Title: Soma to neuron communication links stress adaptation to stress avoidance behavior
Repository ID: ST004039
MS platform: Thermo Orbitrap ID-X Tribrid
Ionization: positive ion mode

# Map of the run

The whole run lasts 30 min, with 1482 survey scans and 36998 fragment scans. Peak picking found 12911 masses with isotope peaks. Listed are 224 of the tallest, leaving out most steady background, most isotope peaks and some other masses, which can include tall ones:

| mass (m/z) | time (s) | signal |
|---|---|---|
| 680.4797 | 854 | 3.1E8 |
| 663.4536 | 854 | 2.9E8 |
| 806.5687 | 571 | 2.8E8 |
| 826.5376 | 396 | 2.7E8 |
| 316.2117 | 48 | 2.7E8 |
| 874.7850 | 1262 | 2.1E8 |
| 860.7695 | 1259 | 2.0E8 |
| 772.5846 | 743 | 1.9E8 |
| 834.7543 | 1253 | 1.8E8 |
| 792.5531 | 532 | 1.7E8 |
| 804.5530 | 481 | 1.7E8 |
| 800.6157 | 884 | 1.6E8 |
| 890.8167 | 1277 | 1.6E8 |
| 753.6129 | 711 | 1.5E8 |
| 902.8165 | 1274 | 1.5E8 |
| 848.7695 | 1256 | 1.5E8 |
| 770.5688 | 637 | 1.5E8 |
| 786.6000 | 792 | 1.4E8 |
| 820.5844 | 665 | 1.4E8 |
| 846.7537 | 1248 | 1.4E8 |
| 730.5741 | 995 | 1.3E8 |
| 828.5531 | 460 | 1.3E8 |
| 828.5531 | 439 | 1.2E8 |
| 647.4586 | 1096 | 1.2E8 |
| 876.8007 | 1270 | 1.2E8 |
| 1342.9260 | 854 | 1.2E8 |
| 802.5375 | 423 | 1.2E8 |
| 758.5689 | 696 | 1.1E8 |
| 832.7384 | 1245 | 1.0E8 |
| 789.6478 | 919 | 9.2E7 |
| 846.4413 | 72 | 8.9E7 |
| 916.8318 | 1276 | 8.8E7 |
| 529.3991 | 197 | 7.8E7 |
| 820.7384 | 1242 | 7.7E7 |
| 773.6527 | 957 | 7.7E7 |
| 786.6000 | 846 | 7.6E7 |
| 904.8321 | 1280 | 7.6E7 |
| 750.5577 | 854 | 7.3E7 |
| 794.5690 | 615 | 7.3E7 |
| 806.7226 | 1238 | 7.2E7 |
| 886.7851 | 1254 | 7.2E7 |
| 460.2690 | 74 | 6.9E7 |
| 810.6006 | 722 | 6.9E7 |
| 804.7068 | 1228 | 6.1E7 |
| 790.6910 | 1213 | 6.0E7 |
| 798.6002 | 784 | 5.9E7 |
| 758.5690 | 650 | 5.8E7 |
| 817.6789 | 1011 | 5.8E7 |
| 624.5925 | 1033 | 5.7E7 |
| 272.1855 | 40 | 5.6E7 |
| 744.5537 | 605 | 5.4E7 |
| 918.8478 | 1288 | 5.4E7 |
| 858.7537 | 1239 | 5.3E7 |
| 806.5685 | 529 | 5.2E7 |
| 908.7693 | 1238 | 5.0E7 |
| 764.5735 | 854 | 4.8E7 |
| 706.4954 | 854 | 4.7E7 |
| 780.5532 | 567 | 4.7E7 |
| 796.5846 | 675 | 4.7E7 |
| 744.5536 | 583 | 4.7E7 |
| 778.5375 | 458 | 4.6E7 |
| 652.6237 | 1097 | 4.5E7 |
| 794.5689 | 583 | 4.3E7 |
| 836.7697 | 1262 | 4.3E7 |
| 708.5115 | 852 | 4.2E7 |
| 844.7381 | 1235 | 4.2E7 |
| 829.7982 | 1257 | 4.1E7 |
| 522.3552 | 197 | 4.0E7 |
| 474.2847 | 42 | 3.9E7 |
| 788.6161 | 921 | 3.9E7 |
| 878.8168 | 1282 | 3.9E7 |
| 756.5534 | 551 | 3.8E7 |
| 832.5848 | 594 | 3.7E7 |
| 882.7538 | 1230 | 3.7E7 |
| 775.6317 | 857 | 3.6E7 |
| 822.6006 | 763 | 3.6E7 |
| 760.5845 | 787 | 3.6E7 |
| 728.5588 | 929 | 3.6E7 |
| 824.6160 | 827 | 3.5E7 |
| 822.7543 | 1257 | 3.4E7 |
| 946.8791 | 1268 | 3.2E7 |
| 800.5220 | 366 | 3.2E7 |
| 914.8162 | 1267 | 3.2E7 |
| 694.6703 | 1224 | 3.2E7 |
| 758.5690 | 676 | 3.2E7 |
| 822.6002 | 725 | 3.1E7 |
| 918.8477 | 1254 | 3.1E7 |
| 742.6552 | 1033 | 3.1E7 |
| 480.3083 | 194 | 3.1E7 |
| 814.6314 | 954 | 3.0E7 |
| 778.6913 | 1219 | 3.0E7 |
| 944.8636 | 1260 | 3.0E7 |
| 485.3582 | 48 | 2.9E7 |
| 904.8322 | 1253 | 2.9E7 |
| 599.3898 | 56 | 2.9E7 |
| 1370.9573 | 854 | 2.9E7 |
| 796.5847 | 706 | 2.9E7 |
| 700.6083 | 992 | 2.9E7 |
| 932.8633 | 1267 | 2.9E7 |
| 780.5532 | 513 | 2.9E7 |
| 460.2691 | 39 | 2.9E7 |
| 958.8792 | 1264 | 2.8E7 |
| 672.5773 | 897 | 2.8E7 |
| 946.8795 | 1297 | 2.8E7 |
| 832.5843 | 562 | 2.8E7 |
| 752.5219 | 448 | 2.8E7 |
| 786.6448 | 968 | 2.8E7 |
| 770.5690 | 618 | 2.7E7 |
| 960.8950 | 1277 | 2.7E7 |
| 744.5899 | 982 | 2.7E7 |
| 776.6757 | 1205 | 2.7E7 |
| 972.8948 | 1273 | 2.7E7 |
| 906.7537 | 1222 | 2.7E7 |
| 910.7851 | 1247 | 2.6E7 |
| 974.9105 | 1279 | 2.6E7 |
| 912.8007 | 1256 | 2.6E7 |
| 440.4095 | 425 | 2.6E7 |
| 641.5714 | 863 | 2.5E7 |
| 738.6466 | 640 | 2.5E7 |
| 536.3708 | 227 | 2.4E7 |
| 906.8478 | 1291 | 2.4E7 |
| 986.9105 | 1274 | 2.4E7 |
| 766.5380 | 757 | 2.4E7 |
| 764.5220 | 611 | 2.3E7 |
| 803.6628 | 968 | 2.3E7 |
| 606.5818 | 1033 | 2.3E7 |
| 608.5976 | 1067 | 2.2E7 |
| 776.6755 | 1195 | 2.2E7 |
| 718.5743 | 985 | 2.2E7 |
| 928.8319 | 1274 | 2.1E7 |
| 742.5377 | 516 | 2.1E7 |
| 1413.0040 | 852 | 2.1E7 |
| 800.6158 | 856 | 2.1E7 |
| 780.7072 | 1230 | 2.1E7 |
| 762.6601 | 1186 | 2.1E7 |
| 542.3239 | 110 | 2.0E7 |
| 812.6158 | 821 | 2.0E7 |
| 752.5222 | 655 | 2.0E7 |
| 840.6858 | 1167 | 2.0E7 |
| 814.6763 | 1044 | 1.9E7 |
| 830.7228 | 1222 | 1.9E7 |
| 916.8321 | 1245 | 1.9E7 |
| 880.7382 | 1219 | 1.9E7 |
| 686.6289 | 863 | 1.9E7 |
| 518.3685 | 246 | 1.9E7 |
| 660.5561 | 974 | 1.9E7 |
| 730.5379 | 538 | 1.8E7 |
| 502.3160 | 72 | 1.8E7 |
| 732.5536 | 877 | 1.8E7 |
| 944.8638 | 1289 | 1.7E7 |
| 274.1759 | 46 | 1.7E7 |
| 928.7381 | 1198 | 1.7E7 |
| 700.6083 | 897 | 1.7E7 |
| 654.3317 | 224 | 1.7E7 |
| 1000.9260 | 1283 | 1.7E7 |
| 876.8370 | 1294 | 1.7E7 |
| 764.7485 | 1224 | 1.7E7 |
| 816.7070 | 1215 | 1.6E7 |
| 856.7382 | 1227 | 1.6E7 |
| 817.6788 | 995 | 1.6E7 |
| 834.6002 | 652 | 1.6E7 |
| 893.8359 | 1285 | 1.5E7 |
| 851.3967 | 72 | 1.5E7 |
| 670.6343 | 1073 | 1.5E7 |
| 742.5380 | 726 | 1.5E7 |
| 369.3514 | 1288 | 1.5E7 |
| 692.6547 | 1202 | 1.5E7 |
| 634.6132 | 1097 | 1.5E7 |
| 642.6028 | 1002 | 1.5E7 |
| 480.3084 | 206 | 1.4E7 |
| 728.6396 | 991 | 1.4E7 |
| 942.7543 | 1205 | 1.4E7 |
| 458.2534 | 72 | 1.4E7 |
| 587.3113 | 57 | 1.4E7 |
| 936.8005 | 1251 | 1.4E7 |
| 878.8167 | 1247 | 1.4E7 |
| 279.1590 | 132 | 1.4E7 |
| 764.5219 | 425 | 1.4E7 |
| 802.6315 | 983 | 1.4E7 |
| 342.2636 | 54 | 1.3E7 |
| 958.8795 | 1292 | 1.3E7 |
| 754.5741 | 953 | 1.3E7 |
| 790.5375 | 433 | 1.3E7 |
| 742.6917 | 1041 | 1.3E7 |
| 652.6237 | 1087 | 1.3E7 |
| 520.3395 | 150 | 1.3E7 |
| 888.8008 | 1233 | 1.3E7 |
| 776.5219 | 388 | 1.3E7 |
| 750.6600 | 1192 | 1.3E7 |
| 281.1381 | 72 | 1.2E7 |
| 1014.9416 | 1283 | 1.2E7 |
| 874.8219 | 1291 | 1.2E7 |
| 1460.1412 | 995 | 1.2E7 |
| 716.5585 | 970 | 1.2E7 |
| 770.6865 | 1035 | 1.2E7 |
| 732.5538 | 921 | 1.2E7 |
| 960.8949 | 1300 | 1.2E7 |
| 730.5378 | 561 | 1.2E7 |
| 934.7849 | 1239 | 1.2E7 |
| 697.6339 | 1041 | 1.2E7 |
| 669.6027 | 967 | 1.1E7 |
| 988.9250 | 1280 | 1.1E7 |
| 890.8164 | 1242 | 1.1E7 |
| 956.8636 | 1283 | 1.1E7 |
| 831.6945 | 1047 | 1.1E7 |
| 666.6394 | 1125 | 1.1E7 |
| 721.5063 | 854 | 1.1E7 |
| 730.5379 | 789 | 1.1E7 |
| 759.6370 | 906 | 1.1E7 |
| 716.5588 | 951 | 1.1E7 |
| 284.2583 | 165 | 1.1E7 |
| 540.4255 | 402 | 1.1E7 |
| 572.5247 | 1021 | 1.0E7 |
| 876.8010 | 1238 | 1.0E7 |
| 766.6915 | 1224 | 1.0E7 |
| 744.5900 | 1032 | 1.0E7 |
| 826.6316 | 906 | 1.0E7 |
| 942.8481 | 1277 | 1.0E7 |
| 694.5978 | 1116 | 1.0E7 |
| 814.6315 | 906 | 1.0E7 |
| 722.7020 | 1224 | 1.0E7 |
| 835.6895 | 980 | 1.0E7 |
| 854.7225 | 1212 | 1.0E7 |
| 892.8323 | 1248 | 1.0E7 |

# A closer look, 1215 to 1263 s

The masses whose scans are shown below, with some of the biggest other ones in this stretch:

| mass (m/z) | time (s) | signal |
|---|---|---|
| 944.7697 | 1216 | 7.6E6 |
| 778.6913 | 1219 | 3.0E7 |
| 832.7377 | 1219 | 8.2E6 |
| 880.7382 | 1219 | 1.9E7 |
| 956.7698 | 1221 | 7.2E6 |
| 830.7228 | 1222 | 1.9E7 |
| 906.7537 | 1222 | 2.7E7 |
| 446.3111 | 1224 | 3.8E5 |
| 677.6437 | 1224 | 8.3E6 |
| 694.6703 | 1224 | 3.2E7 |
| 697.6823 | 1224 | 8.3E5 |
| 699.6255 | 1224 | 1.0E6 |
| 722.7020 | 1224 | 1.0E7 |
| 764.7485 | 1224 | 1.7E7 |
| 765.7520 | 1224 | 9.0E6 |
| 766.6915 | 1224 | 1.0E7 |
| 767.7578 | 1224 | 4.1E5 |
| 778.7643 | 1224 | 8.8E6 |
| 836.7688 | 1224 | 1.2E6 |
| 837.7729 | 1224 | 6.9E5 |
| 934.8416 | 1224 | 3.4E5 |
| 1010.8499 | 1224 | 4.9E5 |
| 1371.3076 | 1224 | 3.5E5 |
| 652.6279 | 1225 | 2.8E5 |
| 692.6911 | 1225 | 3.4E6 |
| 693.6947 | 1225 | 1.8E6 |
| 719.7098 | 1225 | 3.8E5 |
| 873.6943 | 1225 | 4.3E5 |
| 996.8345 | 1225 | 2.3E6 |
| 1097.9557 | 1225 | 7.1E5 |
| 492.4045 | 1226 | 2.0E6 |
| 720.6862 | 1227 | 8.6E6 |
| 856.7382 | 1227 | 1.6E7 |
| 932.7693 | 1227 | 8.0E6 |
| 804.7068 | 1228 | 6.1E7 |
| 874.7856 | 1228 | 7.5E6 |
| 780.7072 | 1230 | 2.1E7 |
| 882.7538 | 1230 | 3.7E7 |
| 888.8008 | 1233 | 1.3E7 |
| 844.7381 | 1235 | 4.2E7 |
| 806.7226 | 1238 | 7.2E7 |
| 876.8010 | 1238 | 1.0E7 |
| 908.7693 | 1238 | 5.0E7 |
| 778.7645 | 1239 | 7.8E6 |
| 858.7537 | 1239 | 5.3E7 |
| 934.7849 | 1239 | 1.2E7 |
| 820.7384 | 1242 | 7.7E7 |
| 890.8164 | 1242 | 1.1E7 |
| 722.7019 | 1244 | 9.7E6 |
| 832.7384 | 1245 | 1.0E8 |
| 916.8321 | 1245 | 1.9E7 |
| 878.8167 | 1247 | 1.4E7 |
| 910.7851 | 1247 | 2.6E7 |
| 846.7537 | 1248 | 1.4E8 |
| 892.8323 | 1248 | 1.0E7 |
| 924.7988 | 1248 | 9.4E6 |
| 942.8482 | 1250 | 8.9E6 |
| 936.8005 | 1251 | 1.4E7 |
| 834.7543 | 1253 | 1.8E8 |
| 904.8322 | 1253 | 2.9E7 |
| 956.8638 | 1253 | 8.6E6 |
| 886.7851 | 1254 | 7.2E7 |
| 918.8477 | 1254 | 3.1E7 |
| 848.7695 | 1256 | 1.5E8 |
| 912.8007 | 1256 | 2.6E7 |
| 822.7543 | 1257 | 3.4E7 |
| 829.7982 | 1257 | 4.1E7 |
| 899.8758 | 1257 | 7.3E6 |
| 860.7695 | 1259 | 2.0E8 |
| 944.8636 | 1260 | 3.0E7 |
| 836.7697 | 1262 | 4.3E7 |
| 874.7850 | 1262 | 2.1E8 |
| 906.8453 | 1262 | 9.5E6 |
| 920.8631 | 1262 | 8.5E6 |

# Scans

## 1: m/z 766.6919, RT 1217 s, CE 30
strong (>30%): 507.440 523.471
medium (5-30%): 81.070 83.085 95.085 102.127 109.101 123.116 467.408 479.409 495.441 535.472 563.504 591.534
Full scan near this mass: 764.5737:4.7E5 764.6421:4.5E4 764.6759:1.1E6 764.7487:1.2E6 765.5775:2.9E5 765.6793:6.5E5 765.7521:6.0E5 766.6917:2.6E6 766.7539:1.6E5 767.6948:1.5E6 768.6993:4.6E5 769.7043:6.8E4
The ion is C47H92NO6+. Class: Glycerolipids.
Fragment ions: 81.070 C6H9+ | 83.085 C6H11+ | 95.085 C7H11+ | 109.101 C8H13+ | 123.116 C9H15+ | 467.408 C29H55O4+ | 479.409 C30H55O4+ | 495.441 C31H59O4+ | 507.440 C32H59O4+ | 523.471 C33H63O4+ | 535.472 C34H63O4+ | 563.504 C36H67O4+ | 591.534 C38H71O4+

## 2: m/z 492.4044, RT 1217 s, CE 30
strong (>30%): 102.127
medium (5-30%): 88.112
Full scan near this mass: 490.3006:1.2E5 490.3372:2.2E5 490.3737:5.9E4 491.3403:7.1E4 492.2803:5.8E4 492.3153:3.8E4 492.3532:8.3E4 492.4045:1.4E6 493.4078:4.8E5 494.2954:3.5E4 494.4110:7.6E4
Tentative composition C30H54NO4+.
Fragment ions: 88.112 C5H14N+ | 102.127 C6H16N+

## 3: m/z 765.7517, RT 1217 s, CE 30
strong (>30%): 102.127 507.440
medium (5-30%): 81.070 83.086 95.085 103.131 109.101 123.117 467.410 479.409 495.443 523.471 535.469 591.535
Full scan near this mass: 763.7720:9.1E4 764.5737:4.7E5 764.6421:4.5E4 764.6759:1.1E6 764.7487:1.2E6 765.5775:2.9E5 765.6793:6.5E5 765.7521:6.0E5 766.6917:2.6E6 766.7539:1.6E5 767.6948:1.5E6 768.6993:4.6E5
Small ions: 123.117 C9H15+, 109.101 C8H13+, 102.127 C6H16N+, 95.085 C7H11+, 83.086 C6H11+, 81.070 C6H9+. No confident formula. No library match. The spectrum may be mixed.

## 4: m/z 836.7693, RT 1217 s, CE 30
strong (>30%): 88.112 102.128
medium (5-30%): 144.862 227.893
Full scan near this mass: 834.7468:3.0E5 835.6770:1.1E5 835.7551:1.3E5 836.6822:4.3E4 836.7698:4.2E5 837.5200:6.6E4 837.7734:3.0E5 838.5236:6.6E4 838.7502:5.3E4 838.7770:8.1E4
Tentative composition C52H102NO6+.

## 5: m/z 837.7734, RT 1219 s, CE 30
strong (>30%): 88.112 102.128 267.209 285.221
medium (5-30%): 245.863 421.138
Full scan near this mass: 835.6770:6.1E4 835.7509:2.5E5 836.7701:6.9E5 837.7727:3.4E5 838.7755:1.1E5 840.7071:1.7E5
Tentative composition C52H102NO6+. What was isolated is the M+1 isotope of that ion.

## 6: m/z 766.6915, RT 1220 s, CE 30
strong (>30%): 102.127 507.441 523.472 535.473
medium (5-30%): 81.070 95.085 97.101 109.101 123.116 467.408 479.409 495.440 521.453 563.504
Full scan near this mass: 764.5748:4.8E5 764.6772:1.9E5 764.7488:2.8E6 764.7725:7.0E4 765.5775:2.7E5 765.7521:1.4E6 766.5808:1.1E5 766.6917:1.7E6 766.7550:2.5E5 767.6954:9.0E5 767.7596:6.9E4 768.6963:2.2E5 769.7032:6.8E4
The ion is C47H92NO6+.
Fragment ions: 81.070 C6H9+ | 95.085 C7H11+ | 97.101 C7H13+ | 109.101 C8H13+ | 123.116 C9H15+ | 467.408 C29H55O4+ | 479.409 C30H55O4+ | 495.440 C31H59O4+ | 507.441 C32H59O4+ | 523.472 C33H63O4+ | 535.473 C34H63O4+ | 563.504 C36H67O4+

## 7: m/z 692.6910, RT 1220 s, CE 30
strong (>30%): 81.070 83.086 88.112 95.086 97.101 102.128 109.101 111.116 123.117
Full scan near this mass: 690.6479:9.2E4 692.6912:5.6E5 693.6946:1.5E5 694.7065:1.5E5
Tentative composition C45H90NO3+.
Fragment ions: 81.070 C6H9+ | 83.086 C6H11+ | 95.086 C7H11+ | 97.101 C7H13+ | 109.101 C8H13+ | 111.116 C8H15+ | 123.117 C9H15+

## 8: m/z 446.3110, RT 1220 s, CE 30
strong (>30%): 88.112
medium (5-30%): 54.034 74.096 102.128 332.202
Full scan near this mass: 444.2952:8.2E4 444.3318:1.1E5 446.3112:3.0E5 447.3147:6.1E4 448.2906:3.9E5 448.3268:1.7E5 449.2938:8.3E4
Formula only (level 4): ion C23H44NO7+; adduct uncertain.

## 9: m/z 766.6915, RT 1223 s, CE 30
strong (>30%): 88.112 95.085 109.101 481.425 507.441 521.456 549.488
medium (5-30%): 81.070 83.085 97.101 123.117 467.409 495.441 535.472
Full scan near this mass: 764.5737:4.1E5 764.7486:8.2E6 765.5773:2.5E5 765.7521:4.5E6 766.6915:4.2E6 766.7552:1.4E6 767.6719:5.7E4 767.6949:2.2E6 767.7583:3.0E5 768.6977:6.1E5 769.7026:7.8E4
The ion is C47H92NO6+. Class: Glycerolipids.
Fragment ions: 81.070 C6H9+ | 83.085 C6H11+ | 95.085 C7H11+ | 97.101 C7H13+ | 109.101 C8H13+ | 123.117 C9H15+ | 467.409 C29H55O4+ | 481.425 C30H57O4+ | 495.441 C31H59O4+ | 507.441 C32H59O4+ | 521.456 C33H61O4+ | 535.472 C34H63O4+ | 549.488 C35H65O4+

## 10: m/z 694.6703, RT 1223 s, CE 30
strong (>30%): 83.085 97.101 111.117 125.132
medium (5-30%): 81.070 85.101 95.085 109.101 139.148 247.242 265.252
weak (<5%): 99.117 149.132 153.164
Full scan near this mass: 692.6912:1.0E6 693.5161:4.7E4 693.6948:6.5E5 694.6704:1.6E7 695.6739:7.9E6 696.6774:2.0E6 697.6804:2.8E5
C44H88NO4+; most likely C44H84O4 as [M+NH4]+. No structure assigned.
Fragment ions: 81.070 C6H9+ | 83.085 C6H11+ | 85.101 C6H13+ | 95.085 C7H11+ | 97.101 C7H13+ | 99.117 C7H15+ | 109.101 C8H13+ | 111.117 C8H15+ | 125.132 C9H17+ | 139.148 C10H19+ | 149.132 C11H17+ | 153.164 C11H21+ | 247.242 C18H31+ | 265.252 C18H33O+

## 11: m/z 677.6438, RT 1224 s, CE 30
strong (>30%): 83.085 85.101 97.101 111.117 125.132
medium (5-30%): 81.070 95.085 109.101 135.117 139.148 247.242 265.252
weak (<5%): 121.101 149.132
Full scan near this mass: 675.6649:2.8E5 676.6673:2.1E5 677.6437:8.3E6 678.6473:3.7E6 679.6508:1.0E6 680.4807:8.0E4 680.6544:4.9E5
Comes out with scan 10, and the two masses fit one molecule, C44H84O4, as [M+NH4]+ there and [M+H]+ here. That would make the ion C44H85O4+.
Fragment ions: 81.070 C6H9+ | 83.085 C6H11+ | 85.101 C6H13+ | 95.085 C7H11+ | 97.101 C7H13+ | 109.101 C8H13+ | 111.117 C8H15+ | 121.101 C9H13+ | 125.132 C9H17+ | 135.117 C10H15+ | 139.148 C10H19+ | 247.242 C18H31+ | 265.252 C18H33O+

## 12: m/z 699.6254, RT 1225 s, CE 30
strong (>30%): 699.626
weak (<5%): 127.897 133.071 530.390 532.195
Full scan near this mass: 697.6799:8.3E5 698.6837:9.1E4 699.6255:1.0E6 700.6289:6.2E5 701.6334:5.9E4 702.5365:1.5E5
Elutes with scan 10, and together they fit one molecule, C44H84O4, as [M+NH4]+ there and [M+Na]+ here. That would make the ion C44H84NaO4+.

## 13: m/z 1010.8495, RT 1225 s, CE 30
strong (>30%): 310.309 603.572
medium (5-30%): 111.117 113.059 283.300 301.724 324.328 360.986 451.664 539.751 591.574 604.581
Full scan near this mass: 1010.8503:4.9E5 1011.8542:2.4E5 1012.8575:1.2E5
Small ions: 113.059 C6H9O2+, 111.117 C8H15+. No confident formula. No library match.

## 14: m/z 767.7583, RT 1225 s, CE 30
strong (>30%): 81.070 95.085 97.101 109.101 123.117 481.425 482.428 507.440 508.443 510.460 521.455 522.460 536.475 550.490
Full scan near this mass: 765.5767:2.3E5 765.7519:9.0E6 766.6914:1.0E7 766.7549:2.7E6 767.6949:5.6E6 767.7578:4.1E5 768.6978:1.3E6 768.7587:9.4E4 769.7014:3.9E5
Tentative composition C48H99N2O4+. Another ion of the same compound would help confirm this. Some main peaks are unassigned, so the spectrum may be mixed. The spectrum may be mixed.

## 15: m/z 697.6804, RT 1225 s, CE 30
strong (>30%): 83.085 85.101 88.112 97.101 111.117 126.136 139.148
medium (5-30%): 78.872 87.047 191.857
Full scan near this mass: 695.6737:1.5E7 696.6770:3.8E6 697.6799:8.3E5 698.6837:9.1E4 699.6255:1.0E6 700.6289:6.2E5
Tentative composition C43H89N2O4+. Another ion of the same compound would help confirm this.
Fragment ions: 83.085 C6H11+ | 85.101 C6H13+ | 88.112 C5H14N+ | 97.101 C7H13+ | 111.117 C8H15+ | 139.148 C10H19+

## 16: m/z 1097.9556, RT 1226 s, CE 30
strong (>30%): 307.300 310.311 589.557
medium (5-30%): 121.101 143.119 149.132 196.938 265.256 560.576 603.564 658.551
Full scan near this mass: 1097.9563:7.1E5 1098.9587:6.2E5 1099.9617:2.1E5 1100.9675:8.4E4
Small ions: 149.132 C11H17+, 121.101 C9H13+. No confident formula. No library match.

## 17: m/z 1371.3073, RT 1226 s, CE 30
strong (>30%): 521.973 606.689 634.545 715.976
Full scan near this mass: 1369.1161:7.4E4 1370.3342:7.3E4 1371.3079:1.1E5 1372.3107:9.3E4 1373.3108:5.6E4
Tentative composition C88H172NO8+. Another ion of the same compound would help confirm this. Some main peaks are unassigned, so the spectrum may be mixed.

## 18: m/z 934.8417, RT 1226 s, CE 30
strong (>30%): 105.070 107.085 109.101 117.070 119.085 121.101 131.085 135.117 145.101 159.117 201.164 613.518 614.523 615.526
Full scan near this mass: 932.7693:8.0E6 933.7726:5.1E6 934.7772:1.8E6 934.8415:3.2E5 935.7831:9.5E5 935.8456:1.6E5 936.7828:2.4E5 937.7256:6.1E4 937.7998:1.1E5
Small ions: 145.101 C11H13+, 135.117 C10H15+, 131.085 C10H11+, 121.101 C9H13+, 119.085 C9H11+, 117.070 C9H9+, 109.101 C8H13+, 107.085 C8H11+, 105.070 C8H9+. No confident formula. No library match. The spectrum may be mixed.

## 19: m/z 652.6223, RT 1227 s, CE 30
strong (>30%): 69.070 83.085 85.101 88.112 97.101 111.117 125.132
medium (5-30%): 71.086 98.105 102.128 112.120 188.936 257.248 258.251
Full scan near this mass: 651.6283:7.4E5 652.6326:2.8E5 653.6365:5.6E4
Small ions: 125.132 C9H17+, 111.117 C8H15+, 102.128 C6H16N+, 97.101 C7H13+, 88.112 C5H14N+, 85.101 C6H13+, 83.085 C6H11+, 71.086 C5H11+, 69.070 C5H9+. Ranked ion formulas (unconfirmed): C41H82NO4+ 0.45. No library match.

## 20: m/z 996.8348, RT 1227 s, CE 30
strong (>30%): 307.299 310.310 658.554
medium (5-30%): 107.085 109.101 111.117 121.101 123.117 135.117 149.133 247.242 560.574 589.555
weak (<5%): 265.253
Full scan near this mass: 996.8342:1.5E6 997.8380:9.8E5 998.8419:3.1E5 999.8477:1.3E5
[M+H]+ of C59H114NO8P; a weak lead is CCCCCCC=CCCCCCCCC(=O)OC(COCCCCCCCCCCC=CCCCCCCCC)COP(=O)(O)OCCNC(=O)CCCCCCCCCCCCCCCCC or something close to it.
Fragment ions: 107.085 C8H11+ | 109.101 C8H13+ | 111.117 C8H15+ | 121.101 C9H13+ | 123.117 C9H15+ | 135.117 C10H15+ | 149.133 C11H17+ | 247.242 C18H31+ | 265.253 C18H33O+ | 307.299 C21H39O+ | 310.310 C20H40NO+ | 560.574 C38H74NO+ | 589.555 C39H73O3+ | 658.554 C38H77NO5P+

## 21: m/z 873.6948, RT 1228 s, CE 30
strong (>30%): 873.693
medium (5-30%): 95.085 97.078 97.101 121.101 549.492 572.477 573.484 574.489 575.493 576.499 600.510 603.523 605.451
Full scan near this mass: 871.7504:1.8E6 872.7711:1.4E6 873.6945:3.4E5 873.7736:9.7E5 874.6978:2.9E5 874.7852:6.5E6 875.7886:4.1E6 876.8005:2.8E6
Tentative composition C55H94NaO6+. Another ion of the same compound would help confirm this. The spectrum may be mixed.
Fragment ions: 95.085 C7H11+ | 97.101 C7H13+ | 121.101 C9H13+ | 573.484 C35H66NaO4+ | 600.510 C39H68O4+• | 605.451 C38H62NaO4+ | 873.693 C55H94NaO6+ precursor

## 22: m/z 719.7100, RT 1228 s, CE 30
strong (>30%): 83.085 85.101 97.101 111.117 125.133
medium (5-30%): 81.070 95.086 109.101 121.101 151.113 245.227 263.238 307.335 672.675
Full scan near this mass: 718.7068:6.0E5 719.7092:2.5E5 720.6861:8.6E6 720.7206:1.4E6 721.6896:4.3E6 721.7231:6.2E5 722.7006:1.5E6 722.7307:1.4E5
Small ions: 121.101 C9H13+, 111.117 C8H15+, 109.101 C8H13+, 97.101 C7H13+, 95.086 C7H11+, 85.101 C6H13+, 83.085 C6H11+, 81.070 C6H9+. No confident formula. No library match.

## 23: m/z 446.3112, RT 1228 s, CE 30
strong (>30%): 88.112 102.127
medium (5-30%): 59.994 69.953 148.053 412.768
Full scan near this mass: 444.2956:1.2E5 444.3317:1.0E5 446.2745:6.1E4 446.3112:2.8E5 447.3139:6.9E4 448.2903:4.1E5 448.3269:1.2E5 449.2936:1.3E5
Ranked ion formulas (unconfirmed): C23H44NO7+ 0.65. Under C23H44NO7+: assigned ions: 102.127 C6H16N+, 88.112 C5H14N+. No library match.

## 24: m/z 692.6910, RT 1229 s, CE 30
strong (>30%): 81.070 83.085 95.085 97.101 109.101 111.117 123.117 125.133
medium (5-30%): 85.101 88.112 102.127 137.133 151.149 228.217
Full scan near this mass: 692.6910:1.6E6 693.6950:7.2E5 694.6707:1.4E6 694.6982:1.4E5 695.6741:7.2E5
Tentative composition C45H90NO3+.
Fragment ions: 81.070 C6H9+ | 83.085 C6H11+ | 85.101 C6H13+ | 95.085 C7H11+ | 97.101 C7H13+ | 109.101 C8H13+ | 111.117 C8H15+ | 123.117 C9H15+ | 125.133 C9H17+ | 137.133 C10H17+ | 151.149 C11H19+

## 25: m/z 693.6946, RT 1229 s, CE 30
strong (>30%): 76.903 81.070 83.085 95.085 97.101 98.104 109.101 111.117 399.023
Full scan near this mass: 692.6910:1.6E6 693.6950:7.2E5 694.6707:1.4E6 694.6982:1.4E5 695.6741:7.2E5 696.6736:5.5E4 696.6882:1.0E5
Tentative composition C45H90NO3+. What was isolated is the M+1 isotope of that ion.

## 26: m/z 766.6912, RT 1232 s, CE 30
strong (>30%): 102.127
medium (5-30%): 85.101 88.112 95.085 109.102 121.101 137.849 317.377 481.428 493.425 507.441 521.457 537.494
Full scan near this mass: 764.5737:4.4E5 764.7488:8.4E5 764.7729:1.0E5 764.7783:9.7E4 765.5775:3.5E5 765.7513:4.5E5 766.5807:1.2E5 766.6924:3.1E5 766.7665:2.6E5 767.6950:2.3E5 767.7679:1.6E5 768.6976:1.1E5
The ion is C47H92NO6+. This scan alone may not settle the call. The spectrum may be mixed.
Fragment ions: 85.101 C6H13+ | 95.085 C7H11+ | 109.102 C8H13+ | 121.101 C9H13+ | 493.425 C31H57O4+ | 521.457 C33H61O4+

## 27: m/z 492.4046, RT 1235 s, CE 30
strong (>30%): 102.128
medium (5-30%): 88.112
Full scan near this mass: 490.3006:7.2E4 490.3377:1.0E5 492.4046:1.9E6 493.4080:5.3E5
Tentative composition C30H54NO4+.
Fragment ions: 88.112 C5H14N+ | 102.128 C6H16N+

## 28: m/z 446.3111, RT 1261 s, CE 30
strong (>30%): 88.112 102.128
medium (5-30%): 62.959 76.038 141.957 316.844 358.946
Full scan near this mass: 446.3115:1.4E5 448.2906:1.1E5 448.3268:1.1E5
Small ions: 102.128 C6H16N+, 88.112 C5H14N+. Ranked ion formulas (unconfirmed): C23H44NO7+ 0.22. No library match.

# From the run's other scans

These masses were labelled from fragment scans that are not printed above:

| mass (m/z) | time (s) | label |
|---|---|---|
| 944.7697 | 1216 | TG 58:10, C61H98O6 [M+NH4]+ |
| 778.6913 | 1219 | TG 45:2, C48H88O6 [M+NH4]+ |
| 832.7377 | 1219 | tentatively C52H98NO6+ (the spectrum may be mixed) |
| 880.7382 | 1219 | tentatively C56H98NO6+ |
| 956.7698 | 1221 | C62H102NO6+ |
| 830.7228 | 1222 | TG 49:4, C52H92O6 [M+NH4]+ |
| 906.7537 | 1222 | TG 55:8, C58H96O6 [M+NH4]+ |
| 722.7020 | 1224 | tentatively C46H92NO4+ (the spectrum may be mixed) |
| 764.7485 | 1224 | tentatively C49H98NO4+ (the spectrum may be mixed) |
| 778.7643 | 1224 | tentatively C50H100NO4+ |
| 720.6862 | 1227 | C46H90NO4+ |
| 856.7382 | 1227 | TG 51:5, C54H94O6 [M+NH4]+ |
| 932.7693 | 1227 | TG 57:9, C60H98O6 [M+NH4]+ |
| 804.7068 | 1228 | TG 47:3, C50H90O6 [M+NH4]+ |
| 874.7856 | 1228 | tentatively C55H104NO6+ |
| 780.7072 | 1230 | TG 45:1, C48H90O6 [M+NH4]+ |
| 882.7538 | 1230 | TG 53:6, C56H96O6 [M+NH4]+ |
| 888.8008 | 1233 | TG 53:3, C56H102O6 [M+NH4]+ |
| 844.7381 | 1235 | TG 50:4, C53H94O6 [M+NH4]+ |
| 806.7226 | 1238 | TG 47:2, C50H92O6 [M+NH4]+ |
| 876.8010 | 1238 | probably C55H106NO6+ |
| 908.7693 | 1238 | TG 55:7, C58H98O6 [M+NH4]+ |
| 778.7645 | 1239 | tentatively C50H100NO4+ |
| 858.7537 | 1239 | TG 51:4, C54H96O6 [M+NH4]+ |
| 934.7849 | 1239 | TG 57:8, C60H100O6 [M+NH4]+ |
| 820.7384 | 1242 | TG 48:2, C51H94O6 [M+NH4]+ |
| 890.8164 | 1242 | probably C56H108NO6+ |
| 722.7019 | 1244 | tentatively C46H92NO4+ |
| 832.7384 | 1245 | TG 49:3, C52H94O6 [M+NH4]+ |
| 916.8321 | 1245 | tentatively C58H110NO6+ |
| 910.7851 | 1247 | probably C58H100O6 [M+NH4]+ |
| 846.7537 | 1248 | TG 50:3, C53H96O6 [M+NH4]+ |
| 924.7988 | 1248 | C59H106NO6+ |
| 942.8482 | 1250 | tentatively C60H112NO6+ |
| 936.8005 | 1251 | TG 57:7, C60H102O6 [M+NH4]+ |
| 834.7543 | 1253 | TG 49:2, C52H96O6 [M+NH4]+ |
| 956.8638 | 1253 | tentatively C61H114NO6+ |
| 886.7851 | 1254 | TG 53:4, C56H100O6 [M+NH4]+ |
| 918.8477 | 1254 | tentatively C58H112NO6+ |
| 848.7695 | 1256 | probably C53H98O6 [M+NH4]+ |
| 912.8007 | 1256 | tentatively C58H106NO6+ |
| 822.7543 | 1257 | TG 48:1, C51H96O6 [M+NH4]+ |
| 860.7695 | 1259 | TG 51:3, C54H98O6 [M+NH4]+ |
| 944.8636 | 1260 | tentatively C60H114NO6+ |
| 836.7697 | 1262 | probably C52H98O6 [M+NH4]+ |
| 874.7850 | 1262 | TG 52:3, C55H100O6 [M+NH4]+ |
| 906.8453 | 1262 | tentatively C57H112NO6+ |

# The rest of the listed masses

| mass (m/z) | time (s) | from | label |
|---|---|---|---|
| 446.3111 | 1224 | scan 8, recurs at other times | C23H44NO7+ (perhaps background, or a peak's tail) |
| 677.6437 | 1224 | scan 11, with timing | probably [M+H]+ of the molecule that gives 694.6703 (C44H84O4) |
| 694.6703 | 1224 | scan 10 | probably C44H84O4 [M+NH4]+ |
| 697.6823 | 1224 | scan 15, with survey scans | probably an isotope peak of 694.6703, and not the ion that its scan alone suggests |
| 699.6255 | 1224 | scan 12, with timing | probably [M+Na]+ of the molecule that gives 694.6703 (C44H84O4) |
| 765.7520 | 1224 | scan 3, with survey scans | probably an isotope peak of 764.7485 |
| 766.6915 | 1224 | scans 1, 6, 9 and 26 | C47H92NO6+ |
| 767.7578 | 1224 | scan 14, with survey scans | probably an isotope peak of 764.7485, and not the ion that its scan alone suggests |
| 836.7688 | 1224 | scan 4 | tentatively C52H102NO6+ |
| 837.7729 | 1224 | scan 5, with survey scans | probably an isotope peak of 836.7688 |
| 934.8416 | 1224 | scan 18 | unknown |
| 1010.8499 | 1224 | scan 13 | unknown |
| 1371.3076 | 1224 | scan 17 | tentatively C88H172NO8+ (the spectrum may be mixed) |
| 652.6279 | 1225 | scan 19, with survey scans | probably an isotope peak of 651.6284 |
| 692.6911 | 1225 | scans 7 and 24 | tentatively C45H90NO3+ |
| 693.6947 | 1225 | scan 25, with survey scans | probably an isotope peak of 692.6911 |
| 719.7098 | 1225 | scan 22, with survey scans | probably an isotope peak of 718.7070 |
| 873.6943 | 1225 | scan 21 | tentatively C55H94NaO6+ (the spectrum may be mixed) |
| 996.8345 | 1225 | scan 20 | tentatively CCCCCCC=CCCCCCCCC(=O)OC(COCCCCCCCCCCC=CCCCCCCCC)COP(=O)(O)OCCNC(=O)CCCCCCCCCCCCCCCCC or an isomer, C59H114NO8P [M+H]+ |
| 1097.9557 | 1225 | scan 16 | unknown |
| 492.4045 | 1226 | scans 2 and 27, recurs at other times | tentatively C30H54NO4+ (perhaps background, or a peak's tail) |
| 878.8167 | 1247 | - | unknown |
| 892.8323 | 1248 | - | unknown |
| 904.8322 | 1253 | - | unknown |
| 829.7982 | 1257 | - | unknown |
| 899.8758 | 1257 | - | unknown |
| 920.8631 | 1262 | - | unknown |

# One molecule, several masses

- At 1224 s, 3 masses probably come from one molecule, C44H84O4: 694.6703 [M+NH4]+, 677.6437 [M+H]+ and 699.6255 [M+Na]+.